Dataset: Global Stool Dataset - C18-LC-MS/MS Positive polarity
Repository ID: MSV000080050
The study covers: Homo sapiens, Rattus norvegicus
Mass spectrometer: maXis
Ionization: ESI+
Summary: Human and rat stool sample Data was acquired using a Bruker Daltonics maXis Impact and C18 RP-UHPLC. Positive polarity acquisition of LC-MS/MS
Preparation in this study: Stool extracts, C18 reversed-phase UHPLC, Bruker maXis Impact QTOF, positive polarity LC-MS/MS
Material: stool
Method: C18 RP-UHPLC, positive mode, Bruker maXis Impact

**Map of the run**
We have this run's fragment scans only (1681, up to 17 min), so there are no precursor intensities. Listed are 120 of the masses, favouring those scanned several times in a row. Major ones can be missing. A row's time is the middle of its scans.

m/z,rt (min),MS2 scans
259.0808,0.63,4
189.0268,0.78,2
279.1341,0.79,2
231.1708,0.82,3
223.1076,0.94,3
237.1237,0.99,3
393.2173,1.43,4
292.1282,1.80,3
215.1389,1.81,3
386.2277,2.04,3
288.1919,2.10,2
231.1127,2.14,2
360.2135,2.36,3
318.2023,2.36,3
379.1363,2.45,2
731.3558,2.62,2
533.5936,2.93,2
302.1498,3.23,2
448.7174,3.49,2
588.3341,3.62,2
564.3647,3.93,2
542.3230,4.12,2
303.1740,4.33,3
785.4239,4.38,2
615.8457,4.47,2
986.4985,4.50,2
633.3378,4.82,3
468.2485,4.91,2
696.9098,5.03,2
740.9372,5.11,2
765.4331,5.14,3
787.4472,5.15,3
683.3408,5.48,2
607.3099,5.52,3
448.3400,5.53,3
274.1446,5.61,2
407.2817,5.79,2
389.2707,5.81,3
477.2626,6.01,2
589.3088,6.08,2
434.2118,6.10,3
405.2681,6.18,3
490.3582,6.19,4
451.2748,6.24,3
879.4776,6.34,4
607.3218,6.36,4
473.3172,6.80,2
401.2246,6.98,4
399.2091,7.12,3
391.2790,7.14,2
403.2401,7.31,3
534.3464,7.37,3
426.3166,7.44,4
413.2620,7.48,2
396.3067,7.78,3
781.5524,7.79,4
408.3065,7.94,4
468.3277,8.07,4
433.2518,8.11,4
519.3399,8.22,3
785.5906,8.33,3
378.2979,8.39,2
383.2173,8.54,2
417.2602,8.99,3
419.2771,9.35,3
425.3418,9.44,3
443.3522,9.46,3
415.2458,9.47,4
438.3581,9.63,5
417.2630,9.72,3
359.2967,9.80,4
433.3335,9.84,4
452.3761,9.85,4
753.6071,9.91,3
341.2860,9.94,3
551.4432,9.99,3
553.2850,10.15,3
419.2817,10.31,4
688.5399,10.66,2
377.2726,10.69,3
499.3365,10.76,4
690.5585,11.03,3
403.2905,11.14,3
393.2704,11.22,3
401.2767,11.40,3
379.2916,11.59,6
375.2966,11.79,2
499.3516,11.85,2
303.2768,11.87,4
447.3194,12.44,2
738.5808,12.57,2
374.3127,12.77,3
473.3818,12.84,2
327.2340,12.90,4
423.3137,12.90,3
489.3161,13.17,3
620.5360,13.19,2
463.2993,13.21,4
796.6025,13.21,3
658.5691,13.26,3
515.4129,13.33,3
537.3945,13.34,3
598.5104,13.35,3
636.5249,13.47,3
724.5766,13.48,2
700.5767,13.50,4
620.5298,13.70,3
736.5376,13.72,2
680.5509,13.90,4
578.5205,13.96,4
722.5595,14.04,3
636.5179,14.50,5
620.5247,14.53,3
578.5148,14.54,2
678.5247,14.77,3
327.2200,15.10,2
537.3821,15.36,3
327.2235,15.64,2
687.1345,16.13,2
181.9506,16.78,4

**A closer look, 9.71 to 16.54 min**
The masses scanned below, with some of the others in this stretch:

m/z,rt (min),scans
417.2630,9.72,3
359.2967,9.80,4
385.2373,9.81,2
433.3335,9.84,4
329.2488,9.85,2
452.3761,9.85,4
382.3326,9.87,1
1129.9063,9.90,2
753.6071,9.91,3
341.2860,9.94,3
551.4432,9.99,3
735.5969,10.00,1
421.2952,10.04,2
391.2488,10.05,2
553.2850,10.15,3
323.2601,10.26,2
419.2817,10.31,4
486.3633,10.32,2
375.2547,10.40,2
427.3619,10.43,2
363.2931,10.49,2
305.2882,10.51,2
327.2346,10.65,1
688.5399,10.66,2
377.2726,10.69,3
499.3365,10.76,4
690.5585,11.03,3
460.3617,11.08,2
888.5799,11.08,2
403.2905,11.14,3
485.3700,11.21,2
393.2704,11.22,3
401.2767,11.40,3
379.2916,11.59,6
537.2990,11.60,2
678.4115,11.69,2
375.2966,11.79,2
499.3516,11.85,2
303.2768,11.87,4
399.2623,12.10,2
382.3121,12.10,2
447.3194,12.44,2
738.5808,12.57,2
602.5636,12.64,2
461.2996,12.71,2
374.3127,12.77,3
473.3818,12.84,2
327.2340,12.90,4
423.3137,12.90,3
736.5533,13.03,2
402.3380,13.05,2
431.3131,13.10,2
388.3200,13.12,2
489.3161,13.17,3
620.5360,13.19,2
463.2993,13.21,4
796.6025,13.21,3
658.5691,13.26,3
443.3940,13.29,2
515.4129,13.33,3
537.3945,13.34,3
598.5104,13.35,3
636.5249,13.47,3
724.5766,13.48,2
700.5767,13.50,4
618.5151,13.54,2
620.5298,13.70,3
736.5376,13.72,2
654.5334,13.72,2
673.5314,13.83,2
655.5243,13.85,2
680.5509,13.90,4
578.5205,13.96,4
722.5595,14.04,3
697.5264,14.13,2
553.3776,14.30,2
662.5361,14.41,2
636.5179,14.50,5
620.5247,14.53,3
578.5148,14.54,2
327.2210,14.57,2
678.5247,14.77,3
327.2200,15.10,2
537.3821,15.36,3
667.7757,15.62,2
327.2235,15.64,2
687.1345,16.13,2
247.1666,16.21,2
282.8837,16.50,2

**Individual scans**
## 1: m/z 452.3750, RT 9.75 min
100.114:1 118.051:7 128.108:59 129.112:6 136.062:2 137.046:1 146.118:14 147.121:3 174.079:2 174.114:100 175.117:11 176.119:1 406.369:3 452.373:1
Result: Ion formula probably C27H50NO4+. Estimated probability 0.66.
Peak formulas, by exact mass: m/z 452.373 C27H50NO4+ (precursor) | m/z 174.114 C8H16NO3+ | m/z 146.118 C7H16NO2+ | m/z 128.108 C7H14NO+ | m/z 118.051 C4H8NO3+

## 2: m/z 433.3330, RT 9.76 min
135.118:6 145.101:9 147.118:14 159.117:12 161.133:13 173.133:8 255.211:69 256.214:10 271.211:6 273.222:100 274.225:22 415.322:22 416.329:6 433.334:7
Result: [M+H]+ of C27H44O4; a weak lead is Barbourgenin, CC1C2C(CC3C4CCC5CC(O)CCC5(C)C4CCC32C)OC12CCC(CO)CO2 or something close to it. Estimated probability 0.50.
Peak formulas, by exact mass: m/z 433.334 C27H45O4+ (precursor) | m/z 415.322 C27H43O3+ (H2O lost) | m/z 273.222 C19H29O+ | m/z 255.211 C19H27+ | m/z 173.133 C13H17+ | m/z 161.133 C12H17+ | m/z 159.117 C12H15+ | m/z 147.118 C11H15+ | m/z 145.101 C11H13+ | m/z 135.118 C10H15+

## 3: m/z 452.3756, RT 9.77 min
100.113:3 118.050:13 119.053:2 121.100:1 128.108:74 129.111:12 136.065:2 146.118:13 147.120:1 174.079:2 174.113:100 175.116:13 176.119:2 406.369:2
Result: Ion formula probably C27H50NO4+. Estimated probability 0.66.
Peak formulas, by exact mass: m/z 174.113 C8H16NO3+ | m/z 146.118 C7H16NO2+ | m/z 128.108 C7H14NO+ | m/z 118.050 C4H8NO3+

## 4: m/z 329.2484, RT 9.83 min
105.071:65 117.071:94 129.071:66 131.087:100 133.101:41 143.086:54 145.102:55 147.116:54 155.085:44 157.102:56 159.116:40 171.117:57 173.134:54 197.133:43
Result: The ion is C22H33O2+. Estimated probability 1.00.
Peak formulas, by exact mass: m/z 197.133 C15H17+ | m/z 173.134 C13H17+ | m/z 171.117 C13H15+ | m/z 159.116 C12H15+ | m/z 157.102 C12H13+ | m/z 155.085 C12H11+ | m/z 147.116 C11H15+ | m/z 145.102 C11H13+ | m/z 143.086 C11H11+ | m/z 133.101 C10H13+ | m/z 131.087 C10H11+ | m/z 129.071 C10H9+ | m/z 117.071 C9H9+ | m/z 105.071 C8H9+

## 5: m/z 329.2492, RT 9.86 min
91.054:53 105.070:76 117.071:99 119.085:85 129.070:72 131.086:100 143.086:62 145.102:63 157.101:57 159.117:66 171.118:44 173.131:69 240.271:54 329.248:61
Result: Likely the lipid FA 22:6 (C22H32O2, [M+H]+). Estimated probability 0.72.
Peak formulas, by exact mass: m/z 329.248 C22H33O2+ (precursor) | m/z 173.131 C13H17+ | m/z 171.118 C13H15+ | m/z 159.117 C12H15+ | m/z 157.101 C12H13+ | m/z 145.102 C11H13+ | m/z 143.086 C11H11+ | m/z 131.086 C10H11+ | m/z 129.070 C10H9+ | m/z 119.085 C9H11+ | m/z 117.071 C9H9+ | m/z 105.070 C8H9+ | m/z 91.054 C7H7+

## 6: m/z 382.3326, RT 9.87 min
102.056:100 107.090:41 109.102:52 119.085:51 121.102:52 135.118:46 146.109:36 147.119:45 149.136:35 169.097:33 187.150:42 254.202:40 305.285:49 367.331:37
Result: Ion formula probably C23H44NO3+. Estimated probability 0.52.
Peak formulas, by exact mass: m/z 305.285 C21H37O+ (C2H7NO2 lost) | m/z 187.150 C14H19+ | m/z 147.119 C11H15+ | m/z 135.118 C10H15+ | m/z 121.102 C9H13+ | m/z 119.085 C9H11+ | m/z 109.102 C8H13+ | m/z 102.056 C4H8NO2+

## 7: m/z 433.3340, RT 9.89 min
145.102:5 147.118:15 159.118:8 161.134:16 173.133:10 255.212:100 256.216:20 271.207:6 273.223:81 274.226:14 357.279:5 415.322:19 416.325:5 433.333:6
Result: [M+H]+ of C27H44O4; a weak lead is Barbourgenin, CC1C2C(CC3C4CCC5CC(O)CCC5(C)C4CCC32C)OC12CCC(CO)CO2 or something close to it. Estimated probability 0.50.
Peak formulas, by exact mass: m/z 433.333 C27H45O4+ (precursor) | m/z 415.322 C27H43O3+ (H2O lost) | m/z 357.279 C24H37O2+ (C3H8O2 lost) | m/z 273.223 C19H29O+ | m/z 271.207 C19H27O+ | m/z 255.212 C19H27+ | m/z 173.133 C13H17+ | m/z 161.134 C12H17+ | m/z 159.118 C12H15+ | m/z 147.118 C11H15+ | m/z 145.102 C11H13+

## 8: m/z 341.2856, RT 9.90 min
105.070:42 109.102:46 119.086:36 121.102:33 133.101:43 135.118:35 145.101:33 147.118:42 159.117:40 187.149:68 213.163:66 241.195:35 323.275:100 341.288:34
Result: Likely formula C24H40O3 ([M+H-2H2O]+, ion C24H37O+). Estimated probability 0.77. Likely class: Steroids and steroid derivatives.
Ranked candidates: CC(CCC=O)C1CCC2C3C(O)CC4CCCCC4(C)C3CC(O)C12C as [M+H-2H2O]+ 6% | CC(CCC=O)C1CCC2C3CCC4CC(=O)CCC4(C)C3CCC12C as [M+H-H2O]+ 5% | Lithocholic acid, CC(CCC(=O)O)C1CCC2C3CCC4CC(O)CCC4(C)C3CCC12C as [M+H-2H2O]+ 4% | CC(CCC=O)C1CCC2C3CC(O)C4CC(O)CCC4(C)C3CCC12C as [M+H-2H2O]+ 3% | not listed 82%
Peak formulas, by exact mass: m/z 341.288 C24H37O+ (precursor) | m/z 323.275 C24H35+ (H2O lost) | m/z 241.195 C18H25+ | m/z 213.163 C16H21+ | m/z 187.149 C14H19+ | m/z 159.117 C12H15+ | m/z 147.118 C11H15+ | m/z 145.101 C11H13+ | m/z 135.118 C10H15+ | m/z 133.101 C10H13+ | m/z 121.102 C9H13+ | m/z 119.086 C9H11+ | m/z 109.102 C8H13+ | m/z 105.070 C8H9+

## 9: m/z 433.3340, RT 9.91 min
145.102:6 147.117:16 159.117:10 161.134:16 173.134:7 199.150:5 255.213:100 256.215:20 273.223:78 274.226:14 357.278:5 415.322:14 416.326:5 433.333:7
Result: [M+H]+ of C27H44O4; a weak lead is Barbourgenin, CC1C2C(CC3C4CCC5CC(O)CCC5(C)C4CCC32C)OC12CCC(CO)CO2 or something close to it. Estimated probability 0.50.
Peak formulas, by exact mass: m/z 433.333 C27H45O4+ (precursor) | m/z 415.322 C27H43O3+ (H2O lost) | m/z 357.278 C24H37O2+ (C3H8O2 lost) | m/z 273.223 C19H29O+ | m/z 255.213 C19H27+ | m/z 199.150 C15H19+ | m/z 173.134 C13H17+ | m/z 161.134 C12H17+ | m/z 159.117 C12H15+ | m/z 147.117 C11H15+ | m/z 145.102 C11H13+

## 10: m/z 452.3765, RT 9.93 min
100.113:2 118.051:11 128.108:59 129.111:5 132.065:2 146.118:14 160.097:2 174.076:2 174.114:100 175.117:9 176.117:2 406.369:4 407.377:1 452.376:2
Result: Ion formula probably C27H50NO4+. Estimated probability 0.66.
Peak formulas, by exact mass: m/z 452.376 C27H50NO4+ (precursor) | m/z 174.114 C8H16NO3+ | m/z 146.118 C7H16NO2+ | m/z 128.108 C7H14NO+ | m/z 118.051 C4H8NO3+

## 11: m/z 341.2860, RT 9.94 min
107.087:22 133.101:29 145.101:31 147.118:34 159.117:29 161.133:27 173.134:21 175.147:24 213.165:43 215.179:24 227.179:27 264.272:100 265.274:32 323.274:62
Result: Ion formula probably C24H37O+. Estimated probability 0.88.
Ranked candidates for C24H40O3 [M+H-2H2O]+: CC(CCC=O)C1CCC2C3C(O)CC4CCCCC4(C)C3CC(O)C12C 7% | CC(CCCO)C1CCC2C3CCC4CC(O)CCC4(C)C3CC(=O)C12C 6% | not listed 87%
Peak formulas, by exact mass: m/z 323.274 C24H35+ (H2O lost) | m/z 227.179 C17H23+ | m/z 215.179 C16H23+ | m/z 213.165 C16H21+ | m/z 175.147 C13H19+ | m/z 173.134 C13H17+ | m/z 161.133 C12H17+ | m/z 159.117 C12H15+ | m/z 147.118 C11H15+ | m/z 145.101 C11H13+ | m/z 133.101 C10H13+ | m/z 107.087 C8H11+

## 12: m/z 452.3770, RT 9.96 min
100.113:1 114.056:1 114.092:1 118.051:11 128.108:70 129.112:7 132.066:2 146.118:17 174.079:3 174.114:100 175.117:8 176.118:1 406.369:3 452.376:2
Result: Ion formula probably C27H50NO4+. Estimated probability 0.66.
Peak formulas, by exact mass: m/z 452.376 C27H50NO4+ (precursor) | m/z 174.114 C8H16NO3+ | m/z 146.118 C7H16NO2+ | m/z 128.108 C7H14NO+ | m/z 118.051 C4H8NO3+

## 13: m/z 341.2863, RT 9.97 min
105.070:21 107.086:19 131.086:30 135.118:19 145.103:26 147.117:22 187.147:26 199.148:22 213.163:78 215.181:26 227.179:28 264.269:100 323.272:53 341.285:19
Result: Ion formula probably C24H37O+. Estimated probability 0.88.
Ranked candidates for C24H40O3 [M+H-2H2O]+: CC(CCC=O)C1CCC2C3C(O)CC4CCCCC4(C)C3CC(O)C12C 7% | CC(CCCO)C1CCC2C3CCC4CC(O)CCC4(C)C3CC(=O)C12C 6% | not listed 87%
Peak formulas, by exact mass: m/z 341.285 C24H37O+ (precursor) | m/z 323.272 C24H35+ (H2O lost) | m/z 227.179 C17H23+ | m/z 215.181 C16H23+ | m/z 213.163 C16H21+ | m/z 199.148 C15H19+ | m/z 187.147 C14H19+ | m/z 147.117 C11H15+ | m/z 145.103 C11H13+ | m/z 135.118 C10H15+ | m/z 131.086 C10H11+ | m/z 107.086 C8H11+ | m/z 105.070 C8H9+

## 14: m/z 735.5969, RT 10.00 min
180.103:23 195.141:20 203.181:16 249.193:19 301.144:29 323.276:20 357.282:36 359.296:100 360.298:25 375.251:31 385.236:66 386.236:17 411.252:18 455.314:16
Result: Likely formula C48H78O5 ([M+H]+, ion C48H79O5+). This scan alone may not settle the call. Estimated probability 0.72.
Ranked candidates for C48H78O5 [M+H]+: CC(CCC(=O)OC1CCC2(C)C(CCC3C2CCC2(C)C(C(C)CCC(=O)O)CCC32)C1)C1CCC2C3CCC4CC(O)CCC4(C)C3CCC12C 18% | CC(CCC(=O)OC(=O)CCC(C)C1CCC2C3CCC4CC(O)CCC4(C)C3CCC12C)C1CCC2C3CCC4CC(O)CCC4(C)C3CCC12C 3% | not listed 79%
Peak formulas, by exact mass: m/z 455.314 C29H43O4+ | m/z 411.252 C26H35O4+ | m/z 385.236 C24H33O4+ | m/z 375.251 C23H35O4+ | m/z 359.296 C24H39O2+ | m/z 357.282 C24H37O2+ | m/z 323.276 C24H35+ | m/z 301.144 C18H21O4+ | m/z 203.181 C15H23+

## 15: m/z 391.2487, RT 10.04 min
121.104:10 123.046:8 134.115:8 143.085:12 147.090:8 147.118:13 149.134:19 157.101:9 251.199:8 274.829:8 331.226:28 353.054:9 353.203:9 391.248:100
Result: Ion formula probably C21H36NaO5+. This scan alone may not settle the call. Estimated probability 0.69.
Peak formulas, by exact mass: m/z 391.248 C21H36NaO5+ (precursor) | m/z 157.101 C12H13+ | m/z 149.134 C11H17+ | m/z 147.118 C11H15+ | m/z 143.085 C11H11+ | m/z 123.046 C7H7O2+

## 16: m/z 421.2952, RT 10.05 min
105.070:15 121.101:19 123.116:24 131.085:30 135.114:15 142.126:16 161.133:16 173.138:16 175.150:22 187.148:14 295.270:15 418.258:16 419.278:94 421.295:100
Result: Ion formula probably C25H41O5+.

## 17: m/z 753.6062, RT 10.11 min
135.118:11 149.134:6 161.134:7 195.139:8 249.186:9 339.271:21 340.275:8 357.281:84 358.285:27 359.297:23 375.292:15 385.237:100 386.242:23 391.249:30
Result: Ion formula probably C48H81O6+. This scan alone may not settle the call. Estimated probability 0.75.
Peak formulas, by exact mass: m/z 391.249 C23H35O5+ | m/z 385.237 C24H33O4+ | m/z 375.292 C24H39O3+ | m/z 359.297 C24H39O2+ | m/z 357.281 C24H37O2+ | m/z 339.271 C24H35O+ | m/z 249.186 C16H25O2+ | m/z 195.139 C12H19O2+ | m/z 161.134 C12H17+ | m/z 149.134 C11H17+ | m/z 135.118 C10H15+

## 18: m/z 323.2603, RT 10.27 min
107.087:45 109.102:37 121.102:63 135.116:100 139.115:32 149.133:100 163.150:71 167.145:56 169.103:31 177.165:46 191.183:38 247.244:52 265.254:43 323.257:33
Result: Ion formula probably C20H35O3+. Estimated probability 0.75.
Peak formulas, by exact mass: m/z 323.257 C20H35O3+ (precursor) | m/z 265.254 C18H33O+ (C2H2O2 lost) | m/z 247.244 C18H31+ (C2H4O3 lost) | m/z 177.165 C13H21+ | m/z 169.103 C13H13+ | m/z 149.133 C11H17+ | m/z 135.116 C10H15+ | m/z 121.102 C9H13+ | m/z 109.102 C8H13+ | m/z 107.087 C8H11+

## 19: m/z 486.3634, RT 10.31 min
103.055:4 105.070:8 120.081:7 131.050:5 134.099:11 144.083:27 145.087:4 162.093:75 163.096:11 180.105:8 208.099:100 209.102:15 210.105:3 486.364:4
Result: Ion formula probably C30H48NO4+. Much of the strong signal is not assigned to this ion.

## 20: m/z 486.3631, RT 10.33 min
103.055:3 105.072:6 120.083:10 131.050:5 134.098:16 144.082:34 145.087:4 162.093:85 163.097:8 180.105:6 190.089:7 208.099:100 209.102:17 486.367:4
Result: Ion formula probably C30H48NO4+. Estimated probability 0.50.
Peak formulas, by exact mass: m/z 162.093 C10H12NO+ | m/z 144.082 C10H10N+ | m/z 134.098 C9H12N+ | m/z 131.050 C9H7O+ | m/z 105.072 C8H9+

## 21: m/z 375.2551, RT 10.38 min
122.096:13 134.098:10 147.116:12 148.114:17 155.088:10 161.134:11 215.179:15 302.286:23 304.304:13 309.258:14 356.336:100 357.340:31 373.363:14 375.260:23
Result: Ion formula probably C23H35O4+. This scan alone may not settle the call. Much of the strong signal is not assigned to this ion.

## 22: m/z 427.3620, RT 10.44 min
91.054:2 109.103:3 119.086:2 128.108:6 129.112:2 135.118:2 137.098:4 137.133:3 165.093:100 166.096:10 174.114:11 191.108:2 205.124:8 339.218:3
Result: Likely formula C29H46O2 ([M+H]+, ion C29H47O2+). Much of the strong signal is not assigned to this ion.

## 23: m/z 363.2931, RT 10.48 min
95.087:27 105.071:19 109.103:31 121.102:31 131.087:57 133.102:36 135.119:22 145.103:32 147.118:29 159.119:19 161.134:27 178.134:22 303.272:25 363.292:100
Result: Ion formula probably C23H39O3+. Estimated probability 0.69.
Peak formulas, by exact mass: m/z 363.292 C23H39O3+ (precursor) | m/z 161.134 C12H17+ | m/z 147.118 C11H15+ | m/z 133.102 C10H13+ | m/z 131.087 C10H11+ | m/z 121.102 C9H13+ | m/z 105.071 C8H9+ | m/z 95.087 C7H11+

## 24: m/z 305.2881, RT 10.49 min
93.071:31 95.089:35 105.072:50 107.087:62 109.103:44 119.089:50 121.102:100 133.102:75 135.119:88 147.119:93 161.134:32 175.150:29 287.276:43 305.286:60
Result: Tentatively the lipid FA 21:2 (C21H38O2, [M+H-H2O]+). Much of the strong signal is not assigned to this ion.

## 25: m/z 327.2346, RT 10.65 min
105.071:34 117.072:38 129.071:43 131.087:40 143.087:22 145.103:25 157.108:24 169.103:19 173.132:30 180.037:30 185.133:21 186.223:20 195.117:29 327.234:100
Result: Ion formula probably C22H31O2+.

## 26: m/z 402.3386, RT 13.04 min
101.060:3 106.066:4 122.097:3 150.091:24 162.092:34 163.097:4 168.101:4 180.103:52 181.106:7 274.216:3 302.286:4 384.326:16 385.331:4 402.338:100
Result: Likely formula C26H43NO2 ([M+H]+, ion C26H44NO2+). Estimated probability 0.71.
Peak formulas, by exact mass: m/z 402.338 C26H44NO2+ (precursor) | m/z 384.326 C26H42NO+ (H2O lost) | m/z 302.286 C21H36N+ | m/z 274.216 C18H28NO+ | m/z 180.103 C10H14NO2+ | m/z 168.101 C9H14NO2+ | m/z 162.092 C10H12NO+ | m/z 150.091 C9H12NO+ | m/z 122.097 C8H12N+ | m/z 106.066 C7H8N+ | m/z 101.060 C5H9O2+

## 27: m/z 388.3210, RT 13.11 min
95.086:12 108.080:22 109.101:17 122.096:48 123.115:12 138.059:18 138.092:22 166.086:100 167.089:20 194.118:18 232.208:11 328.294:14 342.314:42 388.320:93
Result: Ion formula probably C25H42NO2+. Estimated probability 0.59.
Peak formulas, by exact mass: m/z 388.320 C25H42NO2+ (precursor) | m/z 342.314 C24H40N+ (CH2O2 lost) | m/z 232.208 C16H26N+ | m/z 194.118 C11H16NO2+ | m/z 166.086 C9H12NO2+ | m/z 138.092 C8H12NO+ | m/z 123.115 C9H15+ | m/z 122.096 C8H12N+ | m/z 109.101 C8H13+ | m/z 108.080 C7H10N+ | m/z 95.086 C7H11+

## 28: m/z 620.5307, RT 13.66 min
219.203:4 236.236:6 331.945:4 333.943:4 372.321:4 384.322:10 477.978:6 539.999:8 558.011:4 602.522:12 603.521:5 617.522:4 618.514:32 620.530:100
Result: Likely inorganic or metal-containing ion. This scan alone may not settle the call. Estimated probability 0.75.

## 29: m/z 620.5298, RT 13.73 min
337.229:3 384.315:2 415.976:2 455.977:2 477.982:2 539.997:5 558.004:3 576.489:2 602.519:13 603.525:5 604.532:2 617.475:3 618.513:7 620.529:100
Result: Likely inorganic or metal-containing ion. This scan alone may not settle the call. Estimated probability 0.64.

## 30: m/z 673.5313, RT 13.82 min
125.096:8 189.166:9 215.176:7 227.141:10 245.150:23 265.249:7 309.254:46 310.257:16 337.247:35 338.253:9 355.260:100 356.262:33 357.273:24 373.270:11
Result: Likely formula C42H72O6 ([M+H]+, ion C42H73O6+). Estimated probability 0.94.
Ranked candidates for C42H72O6 [M+H]+: CCCCCCC(O)CCCCCCCCCCC(=O)OC1CCC2(C)C(CCC3C2CC(=O)C2(C)C(C(C)CCC(=O)O)CCC32)C1 (in silico) 9% | CCCCCCCCC=CCCCCCCCC(=O)OC1CCC2(C)C(C1)CC(O)C1C2CC(O)C2(C)C(C(C)CCC(=O)O)CCC12 7% | not listed 84%
Peak formulas, by exact mass: m/z 373.270 C24H37O3+ | m/z 355.260 C24H35O2+ | m/z 309.254 C23H33+ | m/z 227.141 C16H19O+ | m/z 189.166 C14H21+ | m/z 125.096 C8H13O+

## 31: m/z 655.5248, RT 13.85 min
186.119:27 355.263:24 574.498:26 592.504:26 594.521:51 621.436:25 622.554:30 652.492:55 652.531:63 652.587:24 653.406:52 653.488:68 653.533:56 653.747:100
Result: Ion formula probably C42H71O5+. This scan alone may not settle the call. Much of the strong signal is not assigned to this ion.

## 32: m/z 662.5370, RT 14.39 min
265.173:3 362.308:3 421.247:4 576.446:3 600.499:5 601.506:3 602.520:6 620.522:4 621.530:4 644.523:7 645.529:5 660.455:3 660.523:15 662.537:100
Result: Ion formula probably C40H72NO6+.

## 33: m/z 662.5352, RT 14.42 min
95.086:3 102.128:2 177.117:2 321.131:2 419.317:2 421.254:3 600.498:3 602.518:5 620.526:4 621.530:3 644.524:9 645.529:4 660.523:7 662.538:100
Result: Ion formula probably C40H72NO6+. Estimated probability 0.55.
Peak formulas, by exact mass: m/z 662.538 C40H72NO6+ (precursor) | m/z 644.524 C40H70NO5+ (H2O lost) | m/z 620.526 C38H70NO5+ (C2H2O lost) | m/z 602.518 C38H68NO4+ (C2H4O2 lost) | m/z 600.498 C38H66NO4+ (C2H6O2 lost) | m/z 421.254 C24H37O6+ | m/z 419.317 C26H43O4+ | m/z 102.128 C6H16N+ | m/z 95.086 C7H11+

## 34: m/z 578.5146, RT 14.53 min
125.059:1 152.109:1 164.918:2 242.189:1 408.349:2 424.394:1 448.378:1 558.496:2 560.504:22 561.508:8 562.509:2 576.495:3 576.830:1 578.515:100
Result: Ion formula probably C36H68NO4+. Estimated probability 0.54.
Peak formulas, by exact mass: m/z 578.515 C36H68NO4+ (precursor) | m/z 560.504 C36H66NO3+ (H2O lost) | m/z 448.378 C28H50NO3+ | m/z 408.349 C25H46NO3+ | m/z 242.189 C17H24N+ | m/z 125.059 C7H9O2+

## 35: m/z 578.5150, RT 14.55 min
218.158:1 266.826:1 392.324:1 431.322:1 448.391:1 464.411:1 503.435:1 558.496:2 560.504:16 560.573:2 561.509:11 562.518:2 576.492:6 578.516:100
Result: Ion formula probably C34H69NNaO4+. Another ion of the same compound would help confirm this. Estimated probability 0.61.
Peak formulas, by exact mass: m/z 578.516 C34H69NNaO4+ (precursor) | m/z 560.504 C34H67NNaO3+ (H2O lost) | m/z 464.411 C27H55NNaO3+

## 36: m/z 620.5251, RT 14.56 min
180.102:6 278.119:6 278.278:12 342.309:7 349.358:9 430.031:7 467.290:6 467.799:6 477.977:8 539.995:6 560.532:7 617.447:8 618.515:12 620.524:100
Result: Ion formula probably C38H70NO5+.

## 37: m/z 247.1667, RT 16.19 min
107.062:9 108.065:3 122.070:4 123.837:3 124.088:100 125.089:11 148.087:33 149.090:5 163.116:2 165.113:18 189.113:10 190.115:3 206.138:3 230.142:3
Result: Ion formula probably C12H19N6+. Estimated probability 0.74.
Peak formulas, by exact mass: m/z 189.113 C10H13N4+ (C2H6N2 lost) | m/z 165.113 C8H13N4+ (C4H6N2 lost) | m/z 148.087 C8H10N3+ (C4H9N3 lost) | m/z 124.088 C6H10N3+ | m/z 122.070 C6H8N3+ | m/z 107.062 C6H7N2+

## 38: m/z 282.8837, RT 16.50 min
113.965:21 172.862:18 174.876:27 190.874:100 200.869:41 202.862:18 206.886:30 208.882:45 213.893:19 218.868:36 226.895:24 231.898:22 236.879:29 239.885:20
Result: Ion formula probably C7H5BrClO3S+. This scan alone may not settle the call. Much of the strong signal is not assigned to this ion.

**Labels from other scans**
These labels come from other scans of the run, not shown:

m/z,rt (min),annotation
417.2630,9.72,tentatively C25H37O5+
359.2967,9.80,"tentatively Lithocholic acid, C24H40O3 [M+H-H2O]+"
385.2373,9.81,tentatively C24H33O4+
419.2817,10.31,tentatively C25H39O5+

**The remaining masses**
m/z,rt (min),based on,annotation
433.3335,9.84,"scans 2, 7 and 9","tentatively Barbourgenin or an isomer, C27H44O4 [M+H]+"
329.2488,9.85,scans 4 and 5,"likely FA 22:6, C22H32O2 [M+H]+"
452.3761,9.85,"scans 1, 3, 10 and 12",tentatively C27H50NO4+
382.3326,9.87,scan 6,tentatively C23H44NO3+
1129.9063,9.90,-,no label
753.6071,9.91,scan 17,tentatively C48H81O6+
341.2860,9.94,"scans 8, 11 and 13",probably C24H40O3 [M+H-2H2O]+
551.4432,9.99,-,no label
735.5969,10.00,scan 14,probably C48H78O5 [M+H]+
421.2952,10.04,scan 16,tentatively C25H41O5+
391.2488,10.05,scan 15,tentatively C21H36NaO5+
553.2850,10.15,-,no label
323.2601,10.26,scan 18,tentatively C20H35O3+
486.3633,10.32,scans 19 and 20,tentatively C30H48NO4+ (the spectrum may be mixed)
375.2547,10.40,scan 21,tentatively C23H35O4+ (the spectrum may be mixed)
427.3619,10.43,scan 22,probably C29H46O2 [M+H]+ (the spectrum may be mixed)
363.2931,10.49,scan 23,tentatively C23H39O3+
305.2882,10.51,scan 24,"tentatively FA 21:2, C21H38O2 [M+H-H2O]+ (the spectrum may be mixed)"
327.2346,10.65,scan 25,tentatively C22H31O2+
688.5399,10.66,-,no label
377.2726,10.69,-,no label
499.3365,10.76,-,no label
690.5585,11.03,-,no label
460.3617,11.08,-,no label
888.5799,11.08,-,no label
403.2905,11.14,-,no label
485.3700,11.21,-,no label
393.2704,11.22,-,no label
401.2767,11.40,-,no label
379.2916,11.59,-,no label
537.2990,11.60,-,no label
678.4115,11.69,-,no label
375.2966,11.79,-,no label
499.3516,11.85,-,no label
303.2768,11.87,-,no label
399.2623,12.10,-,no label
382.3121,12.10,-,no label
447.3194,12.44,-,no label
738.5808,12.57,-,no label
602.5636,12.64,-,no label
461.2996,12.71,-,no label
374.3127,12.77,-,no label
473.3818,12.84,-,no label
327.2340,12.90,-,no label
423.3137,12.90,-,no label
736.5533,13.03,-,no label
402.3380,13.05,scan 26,probably C26H43NO2 [M+H]+
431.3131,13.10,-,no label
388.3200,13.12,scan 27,tentatively C25H42NO2+
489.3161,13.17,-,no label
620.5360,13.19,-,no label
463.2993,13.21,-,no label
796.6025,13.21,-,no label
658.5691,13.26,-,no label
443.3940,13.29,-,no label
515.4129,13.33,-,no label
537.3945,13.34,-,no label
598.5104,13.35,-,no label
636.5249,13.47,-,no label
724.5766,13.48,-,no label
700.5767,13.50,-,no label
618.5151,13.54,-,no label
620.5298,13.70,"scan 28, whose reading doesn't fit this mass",no label
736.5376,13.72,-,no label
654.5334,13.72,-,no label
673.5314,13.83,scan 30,probably C42H72O6 [M+H]+
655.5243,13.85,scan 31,tentatively C42H71O5+ (the spectrum may be mixed)
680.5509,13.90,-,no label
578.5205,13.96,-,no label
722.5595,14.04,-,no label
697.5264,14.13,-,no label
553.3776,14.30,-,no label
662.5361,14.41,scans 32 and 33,tentatively C40H72NO6+
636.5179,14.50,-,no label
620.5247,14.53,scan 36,tentatively C38H70NO5+
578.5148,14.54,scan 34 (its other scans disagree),tentatively C36H68NO4+
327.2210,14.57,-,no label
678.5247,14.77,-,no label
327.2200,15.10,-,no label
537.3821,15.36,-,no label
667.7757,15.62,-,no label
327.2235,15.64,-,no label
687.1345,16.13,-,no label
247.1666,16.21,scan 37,tentatively C12H19N6+
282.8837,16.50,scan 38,tentatively C7H5BrClO3S+ (the spectrum may be mixed)